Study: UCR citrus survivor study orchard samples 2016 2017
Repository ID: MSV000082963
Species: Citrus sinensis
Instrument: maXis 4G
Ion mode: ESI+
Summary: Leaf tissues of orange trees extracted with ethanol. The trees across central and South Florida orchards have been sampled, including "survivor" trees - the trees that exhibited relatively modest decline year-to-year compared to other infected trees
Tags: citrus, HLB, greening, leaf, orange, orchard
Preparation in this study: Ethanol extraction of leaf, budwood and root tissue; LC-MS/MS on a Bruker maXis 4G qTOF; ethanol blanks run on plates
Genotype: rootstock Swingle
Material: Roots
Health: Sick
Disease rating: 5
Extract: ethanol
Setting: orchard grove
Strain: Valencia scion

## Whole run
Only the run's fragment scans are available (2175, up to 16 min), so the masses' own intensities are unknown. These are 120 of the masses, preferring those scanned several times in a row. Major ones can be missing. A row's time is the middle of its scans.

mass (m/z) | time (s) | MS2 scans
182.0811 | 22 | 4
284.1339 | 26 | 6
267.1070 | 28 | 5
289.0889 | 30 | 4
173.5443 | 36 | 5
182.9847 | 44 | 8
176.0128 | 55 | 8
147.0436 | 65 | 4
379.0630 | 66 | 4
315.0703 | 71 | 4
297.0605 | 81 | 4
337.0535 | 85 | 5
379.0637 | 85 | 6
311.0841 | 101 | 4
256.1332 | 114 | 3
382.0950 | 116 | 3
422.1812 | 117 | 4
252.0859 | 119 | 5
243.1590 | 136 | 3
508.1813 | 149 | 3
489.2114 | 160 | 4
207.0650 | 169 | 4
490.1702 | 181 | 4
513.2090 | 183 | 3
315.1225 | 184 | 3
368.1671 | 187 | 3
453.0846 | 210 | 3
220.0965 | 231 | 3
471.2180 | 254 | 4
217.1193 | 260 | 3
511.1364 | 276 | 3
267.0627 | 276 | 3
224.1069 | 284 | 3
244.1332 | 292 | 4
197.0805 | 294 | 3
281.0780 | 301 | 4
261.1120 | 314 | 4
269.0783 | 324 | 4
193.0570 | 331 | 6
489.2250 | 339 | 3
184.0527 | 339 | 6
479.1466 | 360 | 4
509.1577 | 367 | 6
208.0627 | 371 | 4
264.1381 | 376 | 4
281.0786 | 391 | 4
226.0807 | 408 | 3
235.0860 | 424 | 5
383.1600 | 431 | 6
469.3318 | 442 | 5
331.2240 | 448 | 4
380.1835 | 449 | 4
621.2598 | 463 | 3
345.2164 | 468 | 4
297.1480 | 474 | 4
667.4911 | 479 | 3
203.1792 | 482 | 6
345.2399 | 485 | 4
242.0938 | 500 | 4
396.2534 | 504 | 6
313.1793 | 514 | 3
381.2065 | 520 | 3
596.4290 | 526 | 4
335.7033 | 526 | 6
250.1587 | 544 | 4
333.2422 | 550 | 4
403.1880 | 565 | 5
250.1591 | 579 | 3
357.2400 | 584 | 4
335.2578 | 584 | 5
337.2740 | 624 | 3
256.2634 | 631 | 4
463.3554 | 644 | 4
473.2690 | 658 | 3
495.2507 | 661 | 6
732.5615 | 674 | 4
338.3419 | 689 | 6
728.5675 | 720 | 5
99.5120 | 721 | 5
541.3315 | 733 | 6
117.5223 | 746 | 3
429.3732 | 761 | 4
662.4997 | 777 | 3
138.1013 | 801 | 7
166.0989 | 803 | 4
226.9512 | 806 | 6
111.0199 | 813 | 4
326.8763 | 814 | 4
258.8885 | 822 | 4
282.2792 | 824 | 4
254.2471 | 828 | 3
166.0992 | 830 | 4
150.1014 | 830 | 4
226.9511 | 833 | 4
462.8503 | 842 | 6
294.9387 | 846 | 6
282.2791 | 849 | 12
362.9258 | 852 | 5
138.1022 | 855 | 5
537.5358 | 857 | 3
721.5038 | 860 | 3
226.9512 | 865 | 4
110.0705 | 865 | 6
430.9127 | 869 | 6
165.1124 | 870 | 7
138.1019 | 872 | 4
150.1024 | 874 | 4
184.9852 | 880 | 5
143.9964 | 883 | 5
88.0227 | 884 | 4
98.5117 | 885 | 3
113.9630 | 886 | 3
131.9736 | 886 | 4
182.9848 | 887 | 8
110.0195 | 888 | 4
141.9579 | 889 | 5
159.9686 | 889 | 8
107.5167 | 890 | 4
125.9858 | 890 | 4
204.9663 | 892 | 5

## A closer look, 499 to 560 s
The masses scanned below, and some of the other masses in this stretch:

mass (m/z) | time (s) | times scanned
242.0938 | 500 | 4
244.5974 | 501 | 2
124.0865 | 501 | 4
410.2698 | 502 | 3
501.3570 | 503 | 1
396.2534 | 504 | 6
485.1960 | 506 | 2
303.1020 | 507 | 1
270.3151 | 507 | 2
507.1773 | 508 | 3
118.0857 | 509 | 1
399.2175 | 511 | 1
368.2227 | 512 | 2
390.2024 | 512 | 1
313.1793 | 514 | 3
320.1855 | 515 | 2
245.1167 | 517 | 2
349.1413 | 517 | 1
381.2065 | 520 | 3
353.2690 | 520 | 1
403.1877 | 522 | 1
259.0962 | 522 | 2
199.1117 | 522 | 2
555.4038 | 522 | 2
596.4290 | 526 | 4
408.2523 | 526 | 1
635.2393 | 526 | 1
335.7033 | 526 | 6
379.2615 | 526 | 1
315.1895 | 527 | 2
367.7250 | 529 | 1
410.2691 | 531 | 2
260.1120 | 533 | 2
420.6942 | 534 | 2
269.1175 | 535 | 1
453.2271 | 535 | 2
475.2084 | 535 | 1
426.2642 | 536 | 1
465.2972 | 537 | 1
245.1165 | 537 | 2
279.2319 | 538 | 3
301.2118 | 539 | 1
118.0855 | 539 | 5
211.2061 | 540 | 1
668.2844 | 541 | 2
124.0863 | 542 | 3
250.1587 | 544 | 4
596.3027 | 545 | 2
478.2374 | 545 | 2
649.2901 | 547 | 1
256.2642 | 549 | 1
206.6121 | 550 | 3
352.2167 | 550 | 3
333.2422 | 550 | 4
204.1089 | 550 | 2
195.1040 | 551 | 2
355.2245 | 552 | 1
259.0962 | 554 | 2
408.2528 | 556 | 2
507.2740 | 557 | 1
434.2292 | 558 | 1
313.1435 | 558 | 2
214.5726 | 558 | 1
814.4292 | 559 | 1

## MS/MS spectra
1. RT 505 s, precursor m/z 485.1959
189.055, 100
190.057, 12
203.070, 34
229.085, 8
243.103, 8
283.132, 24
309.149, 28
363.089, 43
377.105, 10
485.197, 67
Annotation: Ion C30H29O6+, likely [M+H]+ of C30H28O6; structure open. Likely class: Coumarins and derivatives.
Peaks: m/z 189.055 C11H9O3+ | m/z 203.070 C12H11O3+ | m/z 229.085 C14H13O3+ | m/z 243.103 C15H15O3+ | m/z 283.132 C18H19O3+ | m/z 309.149 C20H21O3+ | m/z 363.089 C21H15O6+ | m/z 485.197 precursor

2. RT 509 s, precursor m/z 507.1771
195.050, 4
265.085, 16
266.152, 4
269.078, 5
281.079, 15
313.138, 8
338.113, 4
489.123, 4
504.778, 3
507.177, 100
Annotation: Appears at about the same time as scan 1, and together they fit one molecule, C30H28O6, as [M+H]+ there and [M+Na]+ here. That would make the ion C30H28NaO6+.

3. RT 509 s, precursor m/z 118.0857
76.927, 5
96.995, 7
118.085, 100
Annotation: Best ion formula, uncertain: C5H12NO2+.

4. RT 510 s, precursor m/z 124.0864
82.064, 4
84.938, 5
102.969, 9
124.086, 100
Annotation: Best ion formula, uncertain: C6H10N3+. This scan alone may not settle the call.

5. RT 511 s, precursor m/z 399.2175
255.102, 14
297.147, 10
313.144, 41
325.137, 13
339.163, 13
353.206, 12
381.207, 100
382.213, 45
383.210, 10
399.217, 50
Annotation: Best ion formula, uncertain: C24H31O5+.
Peaks: m/z 255.102 C16H15O3+ | m/z 297.147 C19H21O3+ | m/z 313.144 C19H21O4+ loss of C5H10O | m/z 381.207 C24H29O4+ loss of H2O | m/z 399.217 precursor

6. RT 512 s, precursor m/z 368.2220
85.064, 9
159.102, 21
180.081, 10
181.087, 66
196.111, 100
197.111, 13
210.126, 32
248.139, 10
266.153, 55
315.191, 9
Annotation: The ion is C23H30NO3+.
Peaks: m/z 85.064 C5H9O+ | m/z 159.102 C8H15O3+ | m/z 180.081 C13H10N+ | m/z 196.111 C14H14N+ | m/z 210.126 C15H16N+ | m/z 266.153 C18H20NO+

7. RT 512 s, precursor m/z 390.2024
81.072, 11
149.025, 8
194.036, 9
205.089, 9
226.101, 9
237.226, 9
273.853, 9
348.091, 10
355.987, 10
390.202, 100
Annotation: The ion is C23H29NNaO3+. This ion alone may not settle the call.

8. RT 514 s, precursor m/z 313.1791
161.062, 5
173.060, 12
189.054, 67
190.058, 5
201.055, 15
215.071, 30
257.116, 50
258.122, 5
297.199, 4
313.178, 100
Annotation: Ion C20H25O3+, likely [M+H]+ of C20H24O3; structure open.
Peaks: m/z 173.060 C11H9O2+ | m/z 189.054 C11H9O3+ | m/z 201.055 C12H9O3+ | m/z 215.071 C13H11O3+ loss of C7H14 | m/z 257.116 C16H17O3+ loss of C4H8 | m/z 313.178 precursor

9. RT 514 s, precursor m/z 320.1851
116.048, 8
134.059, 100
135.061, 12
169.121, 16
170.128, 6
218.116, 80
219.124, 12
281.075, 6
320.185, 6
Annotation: Best ion formula, uncertain: C18H26NO4+.
Peaks: m/z 116.048 C8H6N+ | m/z 134.059 C8H8NO+ | m/z 169.121 C10H17O2+ | m/z 218.116 C13H16NO2+ | m/z 320.185 precursor

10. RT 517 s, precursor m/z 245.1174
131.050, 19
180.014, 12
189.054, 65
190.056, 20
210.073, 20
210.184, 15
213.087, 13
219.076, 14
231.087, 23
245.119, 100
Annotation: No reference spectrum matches. Formula: undetermined. Mass differences fit C4H8 to 189.054.

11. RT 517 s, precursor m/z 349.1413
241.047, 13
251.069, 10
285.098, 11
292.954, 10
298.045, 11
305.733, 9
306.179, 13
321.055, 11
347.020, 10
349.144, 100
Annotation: Best ion formula, uncertain: C20H22NaO4+. This ion alone may not settle the call.

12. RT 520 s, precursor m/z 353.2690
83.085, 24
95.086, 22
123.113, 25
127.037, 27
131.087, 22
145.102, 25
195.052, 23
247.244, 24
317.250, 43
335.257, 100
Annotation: Best ion formula, uncertain: C21H37O4+.

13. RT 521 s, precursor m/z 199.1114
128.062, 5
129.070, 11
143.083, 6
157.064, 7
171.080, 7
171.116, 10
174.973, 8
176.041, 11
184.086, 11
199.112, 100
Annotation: The ion is C14H15O+.

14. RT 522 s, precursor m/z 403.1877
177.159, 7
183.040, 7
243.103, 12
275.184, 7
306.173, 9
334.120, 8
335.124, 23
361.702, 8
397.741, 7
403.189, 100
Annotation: Best ion formula, uncertain: C24H28NaO4+. This ion alone may not settle the call.

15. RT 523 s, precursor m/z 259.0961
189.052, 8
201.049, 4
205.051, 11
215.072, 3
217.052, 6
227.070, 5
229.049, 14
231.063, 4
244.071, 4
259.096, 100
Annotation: Ion C15H15O4+, likely [M+H]+ of C15H14O4; structure open.
Ranked candidates for C15H14O4 [M+H]+: Xanthoxyletin, COc1c2c(cc3oc(=O)ccc13)OC(C)(C)C=C2, p=0.24 | 5-Methoxyseselin, COc1cc2c(c3oc(=O)ccc13)C=CC(C)(C)O2, p=0.07 | other, p=0.69
Peaks: m/z 205.051 C11H9O4+ loss of C4H6 | m/z 215.072 C13H11O3+ loss of C2H4O | m/z 227.070 C14H11O3+ loss of CH4O | m/z 229.049 C13H9O4+ loss of C2H6 | m/z 231.063 C13H11O4+ loss of C2H4 | m/z 259.096 precursor

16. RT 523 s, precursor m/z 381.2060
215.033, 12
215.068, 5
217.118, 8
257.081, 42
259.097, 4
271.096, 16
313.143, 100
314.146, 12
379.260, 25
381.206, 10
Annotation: Ion C24H29O4+, likely [M+H]+ of C24H28O4; structure open.
Ranked candidates for C24H28O4 [M+H]+: Ponfolin, C=CC(C)(C)Oc1c2c(c(C(C)(C)C=C)c3oc(=O)ccc13)OC(C)(C)C=C2, p=0.48 | Clausarin, C=CC(C)(C)c1cc2c(O)c3c(c(C(C)(C)C=C)c2oc1=O)OC(C)(C)C=C3, p=0.06 | other, p=0.46
Peaks: m/z 215.033 C12H7O4+ | m/z 257.081 C15H13O4+ | m/z 259.097 C15H15O4+ | m/z 271.096 C16H15O4+ | m/z 313.143 C19H21O4+ loss of C5H8 | m/z 381.206 precursor

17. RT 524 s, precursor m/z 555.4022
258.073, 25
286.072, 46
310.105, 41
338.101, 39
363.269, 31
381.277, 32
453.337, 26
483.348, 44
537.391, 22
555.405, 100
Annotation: The ion is C35H55O5+.
Peaks: m/z 363.269 C26H35O+ | m/z 381.277 C26H37O2+ | m/z 453.337 C30H45O3+ | m/z 483.348 C31H47O4+ loss of C4H8O | m/z 537.391 C35H53O4+ loss of H2O | m/z 555.405 precursor

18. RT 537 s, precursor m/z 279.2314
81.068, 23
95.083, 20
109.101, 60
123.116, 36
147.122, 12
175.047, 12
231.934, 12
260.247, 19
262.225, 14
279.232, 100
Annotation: The ion is C18H31O2+.

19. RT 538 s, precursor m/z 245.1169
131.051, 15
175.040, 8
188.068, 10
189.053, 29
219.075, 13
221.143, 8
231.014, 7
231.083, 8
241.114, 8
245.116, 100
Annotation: Ion C15H17O3+, likely [M+H]+ of C15H16O3; structure open.

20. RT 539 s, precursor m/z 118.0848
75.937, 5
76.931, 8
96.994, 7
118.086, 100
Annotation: Likely inorganic or metal-containing ion. This scan alone may not settle the call.

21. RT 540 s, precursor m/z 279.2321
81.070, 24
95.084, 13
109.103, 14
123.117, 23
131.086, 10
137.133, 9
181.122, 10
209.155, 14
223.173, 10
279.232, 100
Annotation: The ion is C18H31O2+.

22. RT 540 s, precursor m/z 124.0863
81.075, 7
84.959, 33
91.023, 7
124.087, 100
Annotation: The ion is C6H10N3+. This scan alone may not settle the call.

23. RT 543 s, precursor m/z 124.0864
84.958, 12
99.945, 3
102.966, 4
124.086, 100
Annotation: Best ion formula, uncertain: C6H10N3+. This scan alone may not settle the call.

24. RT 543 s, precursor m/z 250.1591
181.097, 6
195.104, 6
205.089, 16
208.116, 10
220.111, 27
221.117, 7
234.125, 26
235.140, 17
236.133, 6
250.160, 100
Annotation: Ion C18H20N+, likely [M+H]+ of C18H19N; structure open.

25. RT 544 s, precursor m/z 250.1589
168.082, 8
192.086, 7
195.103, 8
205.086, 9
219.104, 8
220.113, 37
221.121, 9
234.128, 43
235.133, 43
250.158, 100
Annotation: Ion C18H20N+, likely [M+H]+ of C18H19N; structure open. This scan alone may not settle the call.
Peaks: m/z 168.082 C12H10N+ loss of C6H10 | m/z 220.113 C16H14N+ loss of C2H6 | m/z 234.128 C17H16N+ loss of CH4 | m/z 250.158 precursor

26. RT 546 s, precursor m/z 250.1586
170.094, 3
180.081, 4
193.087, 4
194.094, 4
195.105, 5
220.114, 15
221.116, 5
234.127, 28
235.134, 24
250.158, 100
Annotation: Ion C18H20N+, likely [M+H]+ of C18H19N; structure open.
Peaks: m/z 180.081 C13H10N+ loss of C5H10 | m/z 234.127 C17H16N+ loss of CH4 | m/z 250.158 precursor

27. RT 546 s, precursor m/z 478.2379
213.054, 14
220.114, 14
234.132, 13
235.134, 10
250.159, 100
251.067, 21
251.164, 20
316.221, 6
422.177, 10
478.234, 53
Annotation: Likely siloxane background ion. This scan alone may not settle the call.

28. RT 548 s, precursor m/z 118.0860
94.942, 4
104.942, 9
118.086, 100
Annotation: Best ion formula, uncertain: C5H12NO2+.

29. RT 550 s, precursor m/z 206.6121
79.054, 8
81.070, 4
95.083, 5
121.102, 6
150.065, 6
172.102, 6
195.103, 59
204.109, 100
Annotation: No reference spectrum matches. Formula: undetermined.

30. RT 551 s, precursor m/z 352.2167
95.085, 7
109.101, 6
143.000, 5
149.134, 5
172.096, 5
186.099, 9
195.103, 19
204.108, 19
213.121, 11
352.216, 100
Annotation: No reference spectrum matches. Formula: undetermined. Fragments with one fitting formula: 109.101 C8H13+, 95.085 C7H11+.

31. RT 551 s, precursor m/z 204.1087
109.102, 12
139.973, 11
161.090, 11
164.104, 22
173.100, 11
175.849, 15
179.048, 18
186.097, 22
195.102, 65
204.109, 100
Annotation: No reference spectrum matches. Formula: undetermined. Mass differences fit H2O to 186.097.

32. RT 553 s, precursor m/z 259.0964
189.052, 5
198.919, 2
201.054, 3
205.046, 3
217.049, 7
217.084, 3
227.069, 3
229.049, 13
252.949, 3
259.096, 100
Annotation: The ion is C15H15O4+. This scan alone may not settle the call.
Ranked candidates for C15H14O4 [M+H]+: 5-Methoxyseselin, COc1cc2c(c3oc(=O)ccc13)C=CC(C)(C)O2, p=0.06 | 4-methoxy-8,8-dimethylpyrano[2,3-f]chromen-2-one, COc1cc(=O)oc2c3c(ccc12)OC(C)(C)C=C3, p=0.06 | Xanthoxyletin, COc1c2c(cc3oc(=O)ccc13)OC(C)(C)C=C2, p=0.05 | other, p=0.83
Peaks: m/z 201.054 C12H9O3+ loss of C3H6O | m/z 217.049 C12H9O4+ loss of C3H6 | m/z 217.084 C13H13O3+ loss of C2H2O | m/z 227.069 C14H11O3+ loss of CH4O | m/z 229.049 C13H9O4+ loss of C2H6 | m/z 259.096 precursor

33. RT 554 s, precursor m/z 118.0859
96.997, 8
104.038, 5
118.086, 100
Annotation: Best ion formula, uncertain: C5H12NO2+. This scan alone may not settle the call.

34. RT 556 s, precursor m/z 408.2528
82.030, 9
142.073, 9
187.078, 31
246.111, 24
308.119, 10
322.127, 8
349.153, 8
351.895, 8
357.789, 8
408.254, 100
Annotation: Best ion formula, uncertain: C26H34NO3+. This scan alone may not settle the call.

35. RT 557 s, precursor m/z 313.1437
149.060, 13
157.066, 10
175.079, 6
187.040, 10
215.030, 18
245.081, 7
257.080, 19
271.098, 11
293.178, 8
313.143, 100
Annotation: Ion C19H21O4+, likely [M+H]+ of C19H20O4; structure open.

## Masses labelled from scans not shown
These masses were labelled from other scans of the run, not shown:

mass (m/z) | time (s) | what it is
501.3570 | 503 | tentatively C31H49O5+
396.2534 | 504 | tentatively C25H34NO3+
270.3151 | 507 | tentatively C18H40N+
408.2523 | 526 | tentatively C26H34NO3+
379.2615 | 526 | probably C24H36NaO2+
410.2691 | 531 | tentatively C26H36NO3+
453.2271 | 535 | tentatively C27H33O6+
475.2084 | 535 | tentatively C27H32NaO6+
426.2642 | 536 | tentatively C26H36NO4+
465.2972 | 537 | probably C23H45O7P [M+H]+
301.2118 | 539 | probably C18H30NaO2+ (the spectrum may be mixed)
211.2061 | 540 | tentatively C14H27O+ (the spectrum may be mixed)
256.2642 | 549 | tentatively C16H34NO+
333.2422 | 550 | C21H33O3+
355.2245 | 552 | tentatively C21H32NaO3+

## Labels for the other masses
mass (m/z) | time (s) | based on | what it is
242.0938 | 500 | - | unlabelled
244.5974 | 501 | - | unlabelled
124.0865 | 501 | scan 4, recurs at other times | tentatively C6H10N3+ (perhaps background, or a peak's tail)
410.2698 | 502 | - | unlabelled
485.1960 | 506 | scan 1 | probably C30H28O6 [M+H]+
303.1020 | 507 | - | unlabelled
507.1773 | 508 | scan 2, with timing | probably [M+Na]+ of the molecule that gives 485.1960 (C30H28O6)
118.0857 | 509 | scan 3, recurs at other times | tentatively C5H12NO2+ (perhaps background, or a peak's tail)
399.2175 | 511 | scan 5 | tentatively C24H31O5+
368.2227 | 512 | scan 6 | C23H30NO3+
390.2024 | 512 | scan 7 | probably C23H29NNaO3+
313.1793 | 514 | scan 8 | probably C20H24O3 [M+H]+
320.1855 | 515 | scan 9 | tentatively C18H26NO4+
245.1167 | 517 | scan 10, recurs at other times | unlabelled (perhaps background, or a peak's tail)
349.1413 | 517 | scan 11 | tentatively C20H22NaO4+
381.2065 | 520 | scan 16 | probably C24H28O4 [M+H]+
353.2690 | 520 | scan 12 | tentatively C21H37O4+
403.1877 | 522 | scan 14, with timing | probably [M+Na]+ of the molecule that gives 381.2065 (C24H28O4)
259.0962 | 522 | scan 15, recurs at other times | probably C15H14O4 [M+H]+ (perhaps background, or a peak's tail)
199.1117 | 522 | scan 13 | probably C14H15O+
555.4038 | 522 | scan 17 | C35H55O5+
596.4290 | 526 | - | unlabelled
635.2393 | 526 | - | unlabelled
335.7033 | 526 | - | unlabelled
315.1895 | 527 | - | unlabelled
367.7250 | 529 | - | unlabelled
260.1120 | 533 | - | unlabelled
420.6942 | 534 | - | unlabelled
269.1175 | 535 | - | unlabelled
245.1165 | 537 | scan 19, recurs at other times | probably C15H16O3 [M+H]+ (perhaps background, or a peak's tail)
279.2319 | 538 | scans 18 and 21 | probably C18H31O2+
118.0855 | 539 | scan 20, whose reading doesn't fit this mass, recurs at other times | unlabelled (perhaps background, or a peak's tail)
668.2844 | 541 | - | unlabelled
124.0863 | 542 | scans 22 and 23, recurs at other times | probably C6H10N3+ (perhaps background, or a peak's tail)
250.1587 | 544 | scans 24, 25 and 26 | probably C18H19N [M+H]+
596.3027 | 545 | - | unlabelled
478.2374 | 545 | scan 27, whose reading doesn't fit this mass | unlabelled
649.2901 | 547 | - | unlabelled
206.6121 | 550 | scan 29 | unlabelled
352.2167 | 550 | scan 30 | unlabelled
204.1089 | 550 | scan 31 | unlabelled
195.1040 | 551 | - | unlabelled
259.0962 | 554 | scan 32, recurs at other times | probably C15H15O4+ (perhaps background, or a peak's tail)
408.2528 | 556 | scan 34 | tentatively C26H34NO3+
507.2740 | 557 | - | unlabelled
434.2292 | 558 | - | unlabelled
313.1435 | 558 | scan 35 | probably C19H20O4 [M+H]+
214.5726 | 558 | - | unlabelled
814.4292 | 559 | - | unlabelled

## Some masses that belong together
- At 506 s, 2 masses probably come from one molecule, C30H28O6: 485.1960 [M+H]+ and 507.1773 [M+Na]+.
- At 520 s, 2 masses probably come from one molecule, C24H28O4: 381.2065 [M+H]+ and 403.1877 [M+Na]+.